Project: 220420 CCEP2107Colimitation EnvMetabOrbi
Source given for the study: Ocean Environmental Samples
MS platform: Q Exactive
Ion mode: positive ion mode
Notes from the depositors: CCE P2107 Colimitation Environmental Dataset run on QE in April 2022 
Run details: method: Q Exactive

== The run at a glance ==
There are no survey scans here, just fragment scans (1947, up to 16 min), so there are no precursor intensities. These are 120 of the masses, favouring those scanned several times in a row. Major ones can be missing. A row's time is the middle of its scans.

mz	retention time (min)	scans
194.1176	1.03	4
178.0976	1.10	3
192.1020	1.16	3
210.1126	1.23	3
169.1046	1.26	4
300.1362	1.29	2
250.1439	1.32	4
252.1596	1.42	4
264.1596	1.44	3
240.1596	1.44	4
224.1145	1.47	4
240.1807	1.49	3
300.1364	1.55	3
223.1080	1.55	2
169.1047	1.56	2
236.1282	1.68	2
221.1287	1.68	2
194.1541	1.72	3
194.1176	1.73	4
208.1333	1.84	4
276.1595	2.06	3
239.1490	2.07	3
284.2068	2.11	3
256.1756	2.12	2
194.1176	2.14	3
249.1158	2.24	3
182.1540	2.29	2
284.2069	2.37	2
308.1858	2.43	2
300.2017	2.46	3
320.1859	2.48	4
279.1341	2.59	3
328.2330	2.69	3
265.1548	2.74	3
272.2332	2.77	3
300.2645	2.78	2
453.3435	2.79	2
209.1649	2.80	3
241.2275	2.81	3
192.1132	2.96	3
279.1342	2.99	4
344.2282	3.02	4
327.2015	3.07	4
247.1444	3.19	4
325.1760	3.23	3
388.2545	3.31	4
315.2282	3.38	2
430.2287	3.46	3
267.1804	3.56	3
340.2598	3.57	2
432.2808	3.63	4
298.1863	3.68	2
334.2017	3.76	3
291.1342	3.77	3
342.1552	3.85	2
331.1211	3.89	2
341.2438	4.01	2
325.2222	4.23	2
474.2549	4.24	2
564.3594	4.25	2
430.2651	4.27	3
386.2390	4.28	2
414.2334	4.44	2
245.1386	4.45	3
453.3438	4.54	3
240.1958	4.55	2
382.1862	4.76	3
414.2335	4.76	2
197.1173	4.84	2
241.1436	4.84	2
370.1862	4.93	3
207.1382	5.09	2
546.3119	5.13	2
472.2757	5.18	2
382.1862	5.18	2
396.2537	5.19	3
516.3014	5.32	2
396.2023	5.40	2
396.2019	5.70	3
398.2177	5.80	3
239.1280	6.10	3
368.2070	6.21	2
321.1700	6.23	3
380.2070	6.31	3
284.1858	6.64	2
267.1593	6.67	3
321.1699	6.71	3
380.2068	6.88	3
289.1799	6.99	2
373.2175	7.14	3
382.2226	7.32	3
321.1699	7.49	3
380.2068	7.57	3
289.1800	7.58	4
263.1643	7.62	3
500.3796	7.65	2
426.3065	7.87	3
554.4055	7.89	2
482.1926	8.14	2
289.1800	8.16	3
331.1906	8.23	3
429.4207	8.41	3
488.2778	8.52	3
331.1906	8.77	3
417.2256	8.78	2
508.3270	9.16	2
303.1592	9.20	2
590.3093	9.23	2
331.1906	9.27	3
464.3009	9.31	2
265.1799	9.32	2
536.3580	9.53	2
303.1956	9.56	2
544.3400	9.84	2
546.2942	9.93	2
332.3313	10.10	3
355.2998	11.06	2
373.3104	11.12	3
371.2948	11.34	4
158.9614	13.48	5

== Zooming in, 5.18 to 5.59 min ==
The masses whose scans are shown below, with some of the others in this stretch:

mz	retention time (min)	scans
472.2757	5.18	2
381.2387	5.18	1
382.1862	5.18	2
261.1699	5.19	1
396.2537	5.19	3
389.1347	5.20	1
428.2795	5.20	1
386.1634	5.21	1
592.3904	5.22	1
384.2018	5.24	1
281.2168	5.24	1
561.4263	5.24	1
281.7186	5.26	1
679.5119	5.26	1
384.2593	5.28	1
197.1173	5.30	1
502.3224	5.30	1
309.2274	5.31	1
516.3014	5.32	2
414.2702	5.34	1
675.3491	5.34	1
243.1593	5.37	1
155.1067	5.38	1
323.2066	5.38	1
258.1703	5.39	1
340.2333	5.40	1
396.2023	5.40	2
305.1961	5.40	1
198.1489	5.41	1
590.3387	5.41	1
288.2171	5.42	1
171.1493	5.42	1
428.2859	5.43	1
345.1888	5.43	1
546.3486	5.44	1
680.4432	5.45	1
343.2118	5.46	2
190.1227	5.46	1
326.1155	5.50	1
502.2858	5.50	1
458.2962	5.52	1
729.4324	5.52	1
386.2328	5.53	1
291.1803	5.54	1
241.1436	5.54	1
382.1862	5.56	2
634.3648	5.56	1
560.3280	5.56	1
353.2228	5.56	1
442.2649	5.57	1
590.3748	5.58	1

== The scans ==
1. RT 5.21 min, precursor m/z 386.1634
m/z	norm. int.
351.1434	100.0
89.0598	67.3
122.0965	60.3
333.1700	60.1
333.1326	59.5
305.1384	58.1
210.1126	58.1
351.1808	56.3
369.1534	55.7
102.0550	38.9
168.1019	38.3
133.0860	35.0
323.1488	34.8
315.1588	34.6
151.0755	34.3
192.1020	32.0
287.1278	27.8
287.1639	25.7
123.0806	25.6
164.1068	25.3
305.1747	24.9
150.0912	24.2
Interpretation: By mass alone: 164.1068 C10H14NO+, 151.0755 C9H11O2+, 150.0912 C9H12NO+, 133.0860 C6H13O3+, 123.0806 C8H11O+, 122.0965 C8H12N+, 102.0550 C4H8NO2+, 89.0598 C4H9O2+.

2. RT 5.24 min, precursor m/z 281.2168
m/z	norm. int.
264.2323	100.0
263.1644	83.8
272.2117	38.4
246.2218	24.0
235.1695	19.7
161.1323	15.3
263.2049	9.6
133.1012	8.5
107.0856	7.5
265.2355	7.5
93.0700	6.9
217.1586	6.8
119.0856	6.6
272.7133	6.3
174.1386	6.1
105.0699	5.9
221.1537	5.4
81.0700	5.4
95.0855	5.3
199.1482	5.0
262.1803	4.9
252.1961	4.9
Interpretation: By mass alone: 81.0700 C6H9+.

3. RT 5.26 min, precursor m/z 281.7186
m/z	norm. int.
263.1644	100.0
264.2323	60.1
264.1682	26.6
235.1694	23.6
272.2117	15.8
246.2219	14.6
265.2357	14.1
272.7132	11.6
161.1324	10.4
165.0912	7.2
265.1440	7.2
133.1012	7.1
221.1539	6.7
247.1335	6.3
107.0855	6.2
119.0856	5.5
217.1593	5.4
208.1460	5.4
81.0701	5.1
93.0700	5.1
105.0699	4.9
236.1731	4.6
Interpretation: By mass alone: 81.0701 C6H9+.

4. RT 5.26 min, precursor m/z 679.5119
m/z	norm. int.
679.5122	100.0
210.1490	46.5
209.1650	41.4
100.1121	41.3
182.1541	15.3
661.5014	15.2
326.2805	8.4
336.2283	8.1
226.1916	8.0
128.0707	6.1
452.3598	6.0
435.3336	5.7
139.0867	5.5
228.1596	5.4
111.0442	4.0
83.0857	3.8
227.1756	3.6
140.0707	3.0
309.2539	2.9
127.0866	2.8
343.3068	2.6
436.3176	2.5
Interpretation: [M+H]+ of C36H66N6O6; a weak lead is O=C1CCCCC(=O)NCCCCCCNC(=O)CCCCC(=O)NCCCCCCNC(=O)CCCCC(=O)NCCCCCCN1 or something close to it. Confidence 0.51. Likely class: Lactams.
Assigned peaks: 679.5122 C36H67N6O6+ precursor | 661.5014 C36H65N6O5+ | 452.3598 C24H46N5O3+ | 436.3176 C24H42N3O4+ | 435.3336 C24H43N4O3+ | 343.3068 C18H39N4O2+ | 336.2283 C18H30N3O3+ | 326.2805 C18H36N3O2+ | 309.2539 C18H33N2O2+ | 228.1596 C12H22NO3+ | 227.1756 C12H23N2O2+ | 226.1916 C12H24N3O+ | 210.1490 C12H20NO2+ | 209.1650 C12H21N2O+ | 182.1541 C11H20NO+ | 140.0707 C7H10NO2+ | 139.0867 C7H11N2O+ | 128.0707 C6H10NO2+ | 127.0866 C6H11N2O+ | 111.0442 C6H7O2+ | 100.1121 C6H14N+ | 83.0857 C6H11+
Ranked candidates for C36H66N6O6 [M+H]+: 35% O=C1CCCCC(=O)NCCCCCCNC(=O)CCCCC(=O)NCCCCCCNC(=O)CCCCC(=O)NCCCCCCN1 | 65% none of these

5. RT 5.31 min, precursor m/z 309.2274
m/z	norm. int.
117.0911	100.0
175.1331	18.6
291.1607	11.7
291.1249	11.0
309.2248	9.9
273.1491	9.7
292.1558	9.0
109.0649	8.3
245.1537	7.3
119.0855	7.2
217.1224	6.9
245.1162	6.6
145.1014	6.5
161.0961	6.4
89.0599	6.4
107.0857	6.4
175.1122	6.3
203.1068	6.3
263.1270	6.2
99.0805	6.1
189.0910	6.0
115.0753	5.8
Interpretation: Best ion formula, uncertain: C15H33O6+. Confidence 0.57.
Assigned peaks: 309.2248 C15H33O6+ precursor | 175.1331 C9H19O3+ | 161.0961 C11H13O+ | 145.1014 C11H13+ | 119.0855 C9H11+ | 117.0911 C6H13O2+ | 115.0753 C6H11O2+ | 109.0649 C7H9O+ | 107.0857 C8H11+ | 99.0805 C6H11O+ | 89.0599 C4H9O2+
Ranked candidates for C15H32O6 [M+H]+: 13% PPG (5), CC(O)COC(C)COC(C)COC(C)COC(C)CO | 87% none of these

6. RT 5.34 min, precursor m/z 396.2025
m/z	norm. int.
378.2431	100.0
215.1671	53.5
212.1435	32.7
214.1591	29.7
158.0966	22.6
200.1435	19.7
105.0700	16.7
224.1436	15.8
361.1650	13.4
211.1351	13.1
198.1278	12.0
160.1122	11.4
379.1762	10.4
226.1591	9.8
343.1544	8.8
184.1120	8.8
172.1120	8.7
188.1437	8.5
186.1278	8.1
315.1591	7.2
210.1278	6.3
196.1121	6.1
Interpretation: Best ion formula, uncertain: C20H30NO7+. Confidence 0.89.
Assigned peaks: 379.1762 C20H27O7+ | 361.1650 C20H25O6+ | 343.1544 C20H23O5+ | 315.1591 C19H23O4+ | 226.1591 C16H20N+ | 215.1671 C15H21N+• | 214.1591 C15H20N+ | 212.1435 C15H18N+ | 211.1351 C15H17N+• | 210.1278 C15H16N+ | 200.1435 C14H18N+ | 198.1278 C14H16N+ | 196.1121 C14H14N+ | 188.1437 C13H18N+ | 186.1278 C13H16N+ | 184.1120 C13H14N+ | 172.1120 C12H14N+ | 160.1122 C11H14N+ | 158.0966 C11H12N+ | 105.0700 C8H9+

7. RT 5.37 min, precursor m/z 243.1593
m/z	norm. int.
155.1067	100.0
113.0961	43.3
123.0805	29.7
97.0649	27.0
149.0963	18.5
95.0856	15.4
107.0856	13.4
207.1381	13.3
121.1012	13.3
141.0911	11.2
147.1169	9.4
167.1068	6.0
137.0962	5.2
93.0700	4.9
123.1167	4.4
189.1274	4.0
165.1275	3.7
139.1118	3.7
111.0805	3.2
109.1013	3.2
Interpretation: Ion C13H23O4+, likely [M+H]+ of C13H22O4; structure open. Confidence 0.94.
Assigned peaks: 207.1381 C13H19O2+ | 189.1274 C13H17O+ | 167.1068 C10H15O2+ | 155.1067 C9H15O2+ | 149.0963 C10H13O+ | 147.1169 C11H15+ | 141.0911 C8H13O2+ | 137.0962 C9H13O+ | 123.1167 C9H15+ | 123.0805 C8H11O+ | 113.0961 C7H13O+ | 107.0856 C8H11+ | 97.0649 C6H9O+ | 95.0856 C7H11+ | 93.0700 C7H9+

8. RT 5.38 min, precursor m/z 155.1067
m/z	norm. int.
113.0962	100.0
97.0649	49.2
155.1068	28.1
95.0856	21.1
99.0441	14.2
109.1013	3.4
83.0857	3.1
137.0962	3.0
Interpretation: Composition C9H15O2+; not identified further. Confidence 1.00.
Assigned peaks: 155.1068 C9H15O2+ precursor | 113.0962 C7H13O+ | 99.0441 C5H7O2+ | 97.0649 C6H9O+ | 95.0856 C7H11+

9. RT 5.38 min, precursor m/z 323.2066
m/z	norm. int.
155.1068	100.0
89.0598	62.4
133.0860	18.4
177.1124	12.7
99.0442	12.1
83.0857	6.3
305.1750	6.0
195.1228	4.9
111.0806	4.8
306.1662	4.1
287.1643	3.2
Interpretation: Ion C15H31O7+, likely [M+H]+ of C15H30O7; structure open. Confidence 0.96.
Assigned peaks: 195.1228 C8H19O5+ | 177.1124 C8H17O4+ | 155.1068 C9H15O2+ | 133.0860 C6H13O3+ | 111.0806 C7H11O+ | 99.0442 C5H7O2+ | 89.0598 C4H9O2+ | 83.0857 C6H11+

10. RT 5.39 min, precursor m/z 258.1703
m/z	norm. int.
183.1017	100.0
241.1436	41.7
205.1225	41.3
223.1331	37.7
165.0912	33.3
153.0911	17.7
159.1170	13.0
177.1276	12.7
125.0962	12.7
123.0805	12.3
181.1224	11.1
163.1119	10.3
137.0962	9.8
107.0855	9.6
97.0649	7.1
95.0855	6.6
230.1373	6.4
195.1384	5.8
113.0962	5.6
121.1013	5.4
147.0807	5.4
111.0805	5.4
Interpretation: Ion C13H24NO4+, likely [M+NH4]+ of C13H20O4; structure open. Confidence 0.99.
Assigned peaks: 241.1436 C13H21O4+ | 223.1331 C13H19O3+ | 205.1225 C13H17O2+ | 195.1384 C12H19O2+ | 183.1017 C10H15O3+ | 181.1224 C11H17O2+ | 177.1276 C12H17O+ | 165.0912 C10H13O2+ | 163.1119 C11H15O+ | 159.1170 C12H15+ | 153.0911 C9H13O2+ | 147.0807 C10H11O+ | 137.0962 C9H13O+ | 125.0962 C8H13O+ | 123.0805 C8H11O+ | 113.0962 C7H13O+ | 111.0805 C7H11O+ | 107.0855 C8H11+ | 97.0649 C6H9O+ | 95.0855 C7H11+

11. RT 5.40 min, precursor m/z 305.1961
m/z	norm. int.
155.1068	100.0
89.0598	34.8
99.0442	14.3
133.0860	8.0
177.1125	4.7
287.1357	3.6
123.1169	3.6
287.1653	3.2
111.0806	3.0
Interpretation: Ion C15H29O6+, likely [M+H]+ of C15H28O6; structure open. Confidence 0.91.
Assigned peaks: 177.1125 C8H17O4+ | 155.1068 C9H15O2+ | 133.0860 C6H13O3+ | 99.0442 C5H7O2+ | 89.0598 C4H9O2+

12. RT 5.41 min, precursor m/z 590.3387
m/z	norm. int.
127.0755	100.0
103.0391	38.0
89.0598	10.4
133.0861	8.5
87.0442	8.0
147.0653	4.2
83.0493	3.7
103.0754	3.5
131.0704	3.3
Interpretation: By mass alone: 133.0861 C6H13O3+, 127.0755 C7H11O2+, 103.0391 C4H7O3+, 89.0598 C4H9O2+, 87.0442 C4H7O2+. Tentative formulas, best first: C25H52NO14+, score 0.44.

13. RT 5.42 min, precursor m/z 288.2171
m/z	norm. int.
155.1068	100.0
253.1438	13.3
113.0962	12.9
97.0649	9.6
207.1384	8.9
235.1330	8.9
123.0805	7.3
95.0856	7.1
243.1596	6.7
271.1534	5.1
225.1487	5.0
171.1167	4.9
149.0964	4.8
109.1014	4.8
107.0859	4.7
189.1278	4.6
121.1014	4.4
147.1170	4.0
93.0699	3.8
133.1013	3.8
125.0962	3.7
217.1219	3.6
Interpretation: Composition C15H30NO4+; not identified further. This scan alone may not settle the call. Confidence 0.94.
Assigned peaks: 243.1596 C13H23O4+ | 225.1487 C13H21O3+ | 207.1384 C13H19O2+ | 189.1278 C13H17O+ | 171.1167 C13H15+ | 155.1068 C9H15O2+ | 149.0964 C10H13O+ | 123.0805 C8H11O+ | 113.0962 C7H13O+ | 109.1014 C8H13+ | 107.0859 C8H11+ | 97.0649 C6H9O+ | 95.0856 C7H11+

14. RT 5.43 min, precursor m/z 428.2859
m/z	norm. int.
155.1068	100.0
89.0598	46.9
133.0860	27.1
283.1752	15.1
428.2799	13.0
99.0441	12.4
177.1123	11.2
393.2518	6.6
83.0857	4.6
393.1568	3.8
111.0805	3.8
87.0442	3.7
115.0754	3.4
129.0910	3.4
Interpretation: Ion C19H42NO9+, likely [M+NH4]+ of C19H38O9; structure open. Confidence 0.89.
Assigned peaks: 283.1752 C12H27O7+ | 177.1123 C8H17O4+ | 155.1068 C9H15O2+ | 133.0860 C6H13O3+ | 99.0441 C5H7O2+ | 89.0598 C4H9O2+ | 83.0857 C6H11+

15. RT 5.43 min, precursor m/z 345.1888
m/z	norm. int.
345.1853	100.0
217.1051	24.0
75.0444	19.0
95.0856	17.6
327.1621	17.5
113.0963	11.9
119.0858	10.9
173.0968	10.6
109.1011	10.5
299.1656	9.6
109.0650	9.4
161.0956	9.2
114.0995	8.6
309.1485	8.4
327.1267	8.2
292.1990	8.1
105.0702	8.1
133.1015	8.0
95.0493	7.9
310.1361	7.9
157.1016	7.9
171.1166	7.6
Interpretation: Appears at about the same time as scan 9, and together they fit one molecule, C15H30O7, as [M+H]+ there and [M+Na]+ here. Without that clue: By mass alone: 171.1166 C13H15+, 157.1016 C12H13+, 133.1015 C10H13+, 119.0858 C9H11+, 113.0963 C7H13O+, 109.1011 C8H13+, 109.0650 C7H9O+, 105.0702 C8H9+, 95.0856 C7H11+, 95.0493 C6H7O+, 75.0444 C3H7O2+.

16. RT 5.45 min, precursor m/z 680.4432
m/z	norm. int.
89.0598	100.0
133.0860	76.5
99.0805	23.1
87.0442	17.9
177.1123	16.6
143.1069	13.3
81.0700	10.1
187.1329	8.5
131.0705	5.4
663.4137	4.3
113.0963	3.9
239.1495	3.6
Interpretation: [M+NH4]+ of C30H62O15; a weak lead is OCCOCCOCCOCCOCCOCCOCCCCOCCOCCOCCOCCOCCOCCOCCO or something close to it. Confidence 0.52. Likely class: Organooxygen compounds.
Assigned peaks: 187.1329 C10H19O3+ | 177.1123 C8H17O4+ | 143.1069 C8H15O2+ | 133.0860 C6H13O3+ | 131.0705 C6H11O3+ | 99.0805 C6H11O+ | 89.0598 C4H9O2+ | 87.0442 C4H7O2+ | 81.0700 C6H9+

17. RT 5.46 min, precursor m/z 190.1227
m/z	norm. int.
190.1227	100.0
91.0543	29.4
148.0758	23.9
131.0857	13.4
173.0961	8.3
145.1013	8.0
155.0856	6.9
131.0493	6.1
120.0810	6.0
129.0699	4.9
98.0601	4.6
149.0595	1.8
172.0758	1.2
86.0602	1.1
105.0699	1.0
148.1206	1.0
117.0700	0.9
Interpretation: Ion C12H16NO+, likely [M+H]+ of C12H15NO; structure open. Confidence 0.91.
Assigned peaks: 190.1227 C12H16NO+ precursor | 173.0961 C12H13O+ | 155.0856 C12H11+ | 148.0758 C9H10NO+ | 145.1013 C11H13+ | 131.0857 C10H11+ | 131.0493 C9H7O+ | 129.0699 C10H9+ | 120.0810 C8H10N+ | 98.0601 C5H8NO+ | 91.0543 C7H7+

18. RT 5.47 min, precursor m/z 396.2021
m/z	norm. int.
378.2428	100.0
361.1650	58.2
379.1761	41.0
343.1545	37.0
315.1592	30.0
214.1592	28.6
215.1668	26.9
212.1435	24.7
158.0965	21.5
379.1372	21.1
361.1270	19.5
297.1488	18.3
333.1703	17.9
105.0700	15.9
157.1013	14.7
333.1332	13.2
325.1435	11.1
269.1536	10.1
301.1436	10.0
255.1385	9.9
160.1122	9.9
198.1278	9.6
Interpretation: Composition C20H30NO7+; not identified further. Confidence 1.00.
Assigned peaks: 379.1761 C20H27O7+ | 361.1650 C20H25O6+ | 343.1545 C20H23O5+ | 333.1703 C19H25O5+ | 333.1332 C18H21O6+ | 325.1435 C20H21O4+ | 315.1592 C19H23O4+ | 301.1436 C18H21O4+ | 297.1488 C19H21O3+ | 269.1536 C18H21O2+ | 255.1385 C17H19O2+ | 215.1668 C15H21N+• | 214.1592 C15H20N+ | 212.1435 C15H18N+ | 198.1278 C14H16N+ | 160.1122 C11H14N+ | 158.0965 C11H12N+ | 157.1013 C12H13+ | 105.0700 C8H9+

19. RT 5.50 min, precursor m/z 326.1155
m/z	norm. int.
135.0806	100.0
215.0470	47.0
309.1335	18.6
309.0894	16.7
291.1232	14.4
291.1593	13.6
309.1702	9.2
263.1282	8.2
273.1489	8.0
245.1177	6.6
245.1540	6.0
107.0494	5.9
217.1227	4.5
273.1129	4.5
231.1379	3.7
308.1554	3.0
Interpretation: Tentatively CC(C)(c1ccc(O)cc1)c1ccc(OP(=O)(O)O)cc1 (C15H17O5P, [M+NH4]+). Confidence 0.53.
Assigned peaks: 309.0894 C15H18O5P+ | 217.1227 C14H17O2+ | 215.0470 C9H12O4P+ | 135.0806 C9H11O+ | 107.0494 C7H7O+
Ranked candidates for C15H17O5P [M+NH4]+: 53% CC(C)(c1ccc(O)cc1)c1ccc(OP(=O)(O)O)cc1 | 47% none of these

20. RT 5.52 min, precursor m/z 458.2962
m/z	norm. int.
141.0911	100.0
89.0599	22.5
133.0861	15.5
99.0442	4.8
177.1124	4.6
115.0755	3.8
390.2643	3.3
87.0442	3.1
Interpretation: Ion C20H44NO10+, likely [M+NH4]+ of C20H40O10; structure open. Confidence 0.87.
Assigned peaks: 177.1124 C8H17O4+ | 141.0911 C8H13O2+ | 133.0861 C6H13O3+ | 99.0442 C5H7O2+ | 89.0599 C4H9O2+

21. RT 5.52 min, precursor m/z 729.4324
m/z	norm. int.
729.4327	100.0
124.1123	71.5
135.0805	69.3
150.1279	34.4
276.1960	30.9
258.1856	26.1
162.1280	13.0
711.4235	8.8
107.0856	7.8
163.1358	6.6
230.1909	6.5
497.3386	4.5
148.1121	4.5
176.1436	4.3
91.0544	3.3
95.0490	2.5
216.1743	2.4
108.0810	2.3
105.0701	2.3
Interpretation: Best ion formula, uncertain: C40H61N2O10+. Confidence 0.56.
Assigned peaks: 729.4327 C40H61N2O10+ precursor | 711.4235 C40H59N2O9+ | 497.3386 C30H45N2O4+ | 276.1960 C17H26NO2+ | 258.1856 C17H24NO+ | 230.1909 C16H24N+ | 176.1436 C12H18N+ | 162.1280 C11H16N+ | 150.1279 C10H16N+ | 148.1121 C10H14N+ | 135.0805 C9H11O+ | 124.1123 C8H14N+ | 107.0856 C8H11+ | 91.0544 C7H7+

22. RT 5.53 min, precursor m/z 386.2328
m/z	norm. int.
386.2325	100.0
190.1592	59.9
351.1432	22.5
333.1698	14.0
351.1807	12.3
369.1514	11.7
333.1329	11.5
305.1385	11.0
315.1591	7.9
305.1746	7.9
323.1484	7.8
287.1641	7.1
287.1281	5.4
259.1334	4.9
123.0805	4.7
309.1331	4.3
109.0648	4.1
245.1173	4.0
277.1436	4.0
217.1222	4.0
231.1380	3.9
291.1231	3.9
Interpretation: By mass alone: 123.0805 C8H11O+, 109.0648 C7H9O+.

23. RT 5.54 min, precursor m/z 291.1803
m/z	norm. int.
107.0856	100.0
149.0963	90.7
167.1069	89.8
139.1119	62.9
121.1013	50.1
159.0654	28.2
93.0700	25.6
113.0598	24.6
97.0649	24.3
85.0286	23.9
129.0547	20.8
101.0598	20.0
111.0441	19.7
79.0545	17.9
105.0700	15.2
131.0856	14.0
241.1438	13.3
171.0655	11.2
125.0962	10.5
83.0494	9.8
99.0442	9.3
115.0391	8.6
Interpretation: Ion C14H27O6+, likely [M+H]+ of C14H26O6; structure open. Confidence 0.88.
Assigned peaks: 241.1438 C13H21O4+ | 159.0654 C7H11O4+ | 149.0963 C10H13O+ | 139.1119 C9H15O+ | 131.0856 C10H11+ | 129.0547 C6H9O3+ | 125.0962 C8H13O+ | 115.0391 C5H7O3+ | 113.0598 C6H9O2+ | 111.0441 C6H7O2+ | 107.0856 C8H11+ | 105.0700 C8H9+ | 101.0598 C5H9O2+ | 99.0442 C5H7O2+ | 97.0649 C6H9O+ | 93.0700 C7H9+ | 85.0286 C4H5O2+ | 83.0494 C5H7O+ | 79.0545 C6H7+

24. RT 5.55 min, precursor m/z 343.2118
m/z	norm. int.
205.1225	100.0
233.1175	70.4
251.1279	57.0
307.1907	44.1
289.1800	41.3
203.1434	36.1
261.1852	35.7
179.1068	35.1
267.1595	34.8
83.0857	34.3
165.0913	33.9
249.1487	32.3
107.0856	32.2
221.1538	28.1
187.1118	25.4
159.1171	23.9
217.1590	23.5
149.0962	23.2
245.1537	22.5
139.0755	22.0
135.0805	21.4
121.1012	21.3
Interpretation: Best ion formula, uncertain: C18H31O6+. Confidence 0.81.
Assigned peaks: 307.1907 C18H27O4+ | 289.1800 C18H25O3+ | 267.1595 C15H23O4+ | 261.1852 C17H25O2+ | 249.1487 C15H21O3+ | 245.1537 C16H21O2+ | 221.1538 C14H21O2+ | 217.1590 C15H21O+ | 187.1118 C13H15O+ | 179.1068 C11H15O2+ | 165.0913 C10H13O2+ | 159.1171 C12H15+ | 149.0962 C10H13O+ | 139.0755 C8H11O2+ | 135.0805 C9H11O+ | 107.0856 C8H11+ | 83.0857 C6H11+

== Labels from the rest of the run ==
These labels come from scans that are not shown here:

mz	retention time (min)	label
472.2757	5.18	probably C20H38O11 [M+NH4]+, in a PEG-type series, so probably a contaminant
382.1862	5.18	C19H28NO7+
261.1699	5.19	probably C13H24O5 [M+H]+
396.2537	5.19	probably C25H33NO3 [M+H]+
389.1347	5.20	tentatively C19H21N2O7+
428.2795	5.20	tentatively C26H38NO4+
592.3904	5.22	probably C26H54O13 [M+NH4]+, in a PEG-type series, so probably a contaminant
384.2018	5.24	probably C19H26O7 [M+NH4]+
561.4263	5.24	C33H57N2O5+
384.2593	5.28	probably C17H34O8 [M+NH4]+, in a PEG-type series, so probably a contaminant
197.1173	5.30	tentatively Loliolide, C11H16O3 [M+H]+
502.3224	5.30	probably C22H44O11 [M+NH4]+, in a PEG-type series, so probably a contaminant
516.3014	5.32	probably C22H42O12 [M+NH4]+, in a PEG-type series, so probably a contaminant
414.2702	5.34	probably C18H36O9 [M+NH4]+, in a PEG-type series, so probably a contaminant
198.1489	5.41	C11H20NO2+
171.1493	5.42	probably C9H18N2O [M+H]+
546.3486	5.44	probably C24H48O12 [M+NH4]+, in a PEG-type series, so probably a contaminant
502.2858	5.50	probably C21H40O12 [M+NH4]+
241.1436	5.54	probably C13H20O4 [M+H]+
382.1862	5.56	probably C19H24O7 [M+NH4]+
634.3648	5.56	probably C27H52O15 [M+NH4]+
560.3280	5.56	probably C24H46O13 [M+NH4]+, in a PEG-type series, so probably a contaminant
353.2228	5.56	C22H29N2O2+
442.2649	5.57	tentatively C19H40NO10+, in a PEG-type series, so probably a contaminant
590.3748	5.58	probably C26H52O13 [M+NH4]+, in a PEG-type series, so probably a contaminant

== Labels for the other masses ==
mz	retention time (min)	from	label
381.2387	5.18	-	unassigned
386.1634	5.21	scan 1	unassigned
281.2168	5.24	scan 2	unassigned
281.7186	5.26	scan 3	unassigned
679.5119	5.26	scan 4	tentatively O=C1CCCCC(=O)NCCCCCCNC(=O)CCCCC(=O)NCCCCCCNC(=O)CCCCC(=O)NCCCCCCN1 or an isomer, C36H66N6O6 [M+H]+, usually a lab contaminant
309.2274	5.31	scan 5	tentatively C15H33O6+
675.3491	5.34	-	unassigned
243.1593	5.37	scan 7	probably C13H22O4 [M+H]+
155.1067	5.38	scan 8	C9H15O2+
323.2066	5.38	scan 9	probably C15H30O7 [M+H]+
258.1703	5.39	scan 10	probably C13H20O4 [M+NH4]+
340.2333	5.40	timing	probably [M+NH4]+ of the molecule that gives 323.2066 (C15H30O7)
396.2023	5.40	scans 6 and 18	tentatively C20H30NO7+
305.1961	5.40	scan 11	probably C15H28O6 [M+H]+
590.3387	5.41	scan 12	unassigned
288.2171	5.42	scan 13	probably C15H30NO4+
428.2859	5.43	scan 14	probably C19H38O9 [M+NH4]+, in a PEG-type series, so probably a contaminant
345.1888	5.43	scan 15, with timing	probably [M+Na]+ of the molecule that gives 323.2066 (C15H30O7)
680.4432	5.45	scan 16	tentatively OCCOCCOCCOCCOCCOCCOCCCCOCCOCCOCCOCCOCCOCCOCCO or an isomer, C30H62O15 [M+NH4]+, usually a lab contaminant
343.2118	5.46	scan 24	tentatively C18H31O6+
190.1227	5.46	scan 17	probably C12H15NO [M+H]+
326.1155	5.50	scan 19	tentatively CC(C)(c1ccc(O)cc1)c1ccc(OP(=O)(O)O)cc1, C15H17O5P [M+NH4]+
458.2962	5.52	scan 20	probably C20H40O10 [M+NH4]+, in a PEG-type series, so probably a contaminant
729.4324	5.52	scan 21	tentatively C40H61N2O10+
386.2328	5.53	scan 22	unassigned
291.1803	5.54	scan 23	probably C14H26O6 [M+H]+

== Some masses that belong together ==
- At 5.38 min, 3 masses probably come from one molecule, C15H30O7: 323.2066 [M+H]+, 345.1888 [M+Na]+ and 340.2333 [M+NH4]+.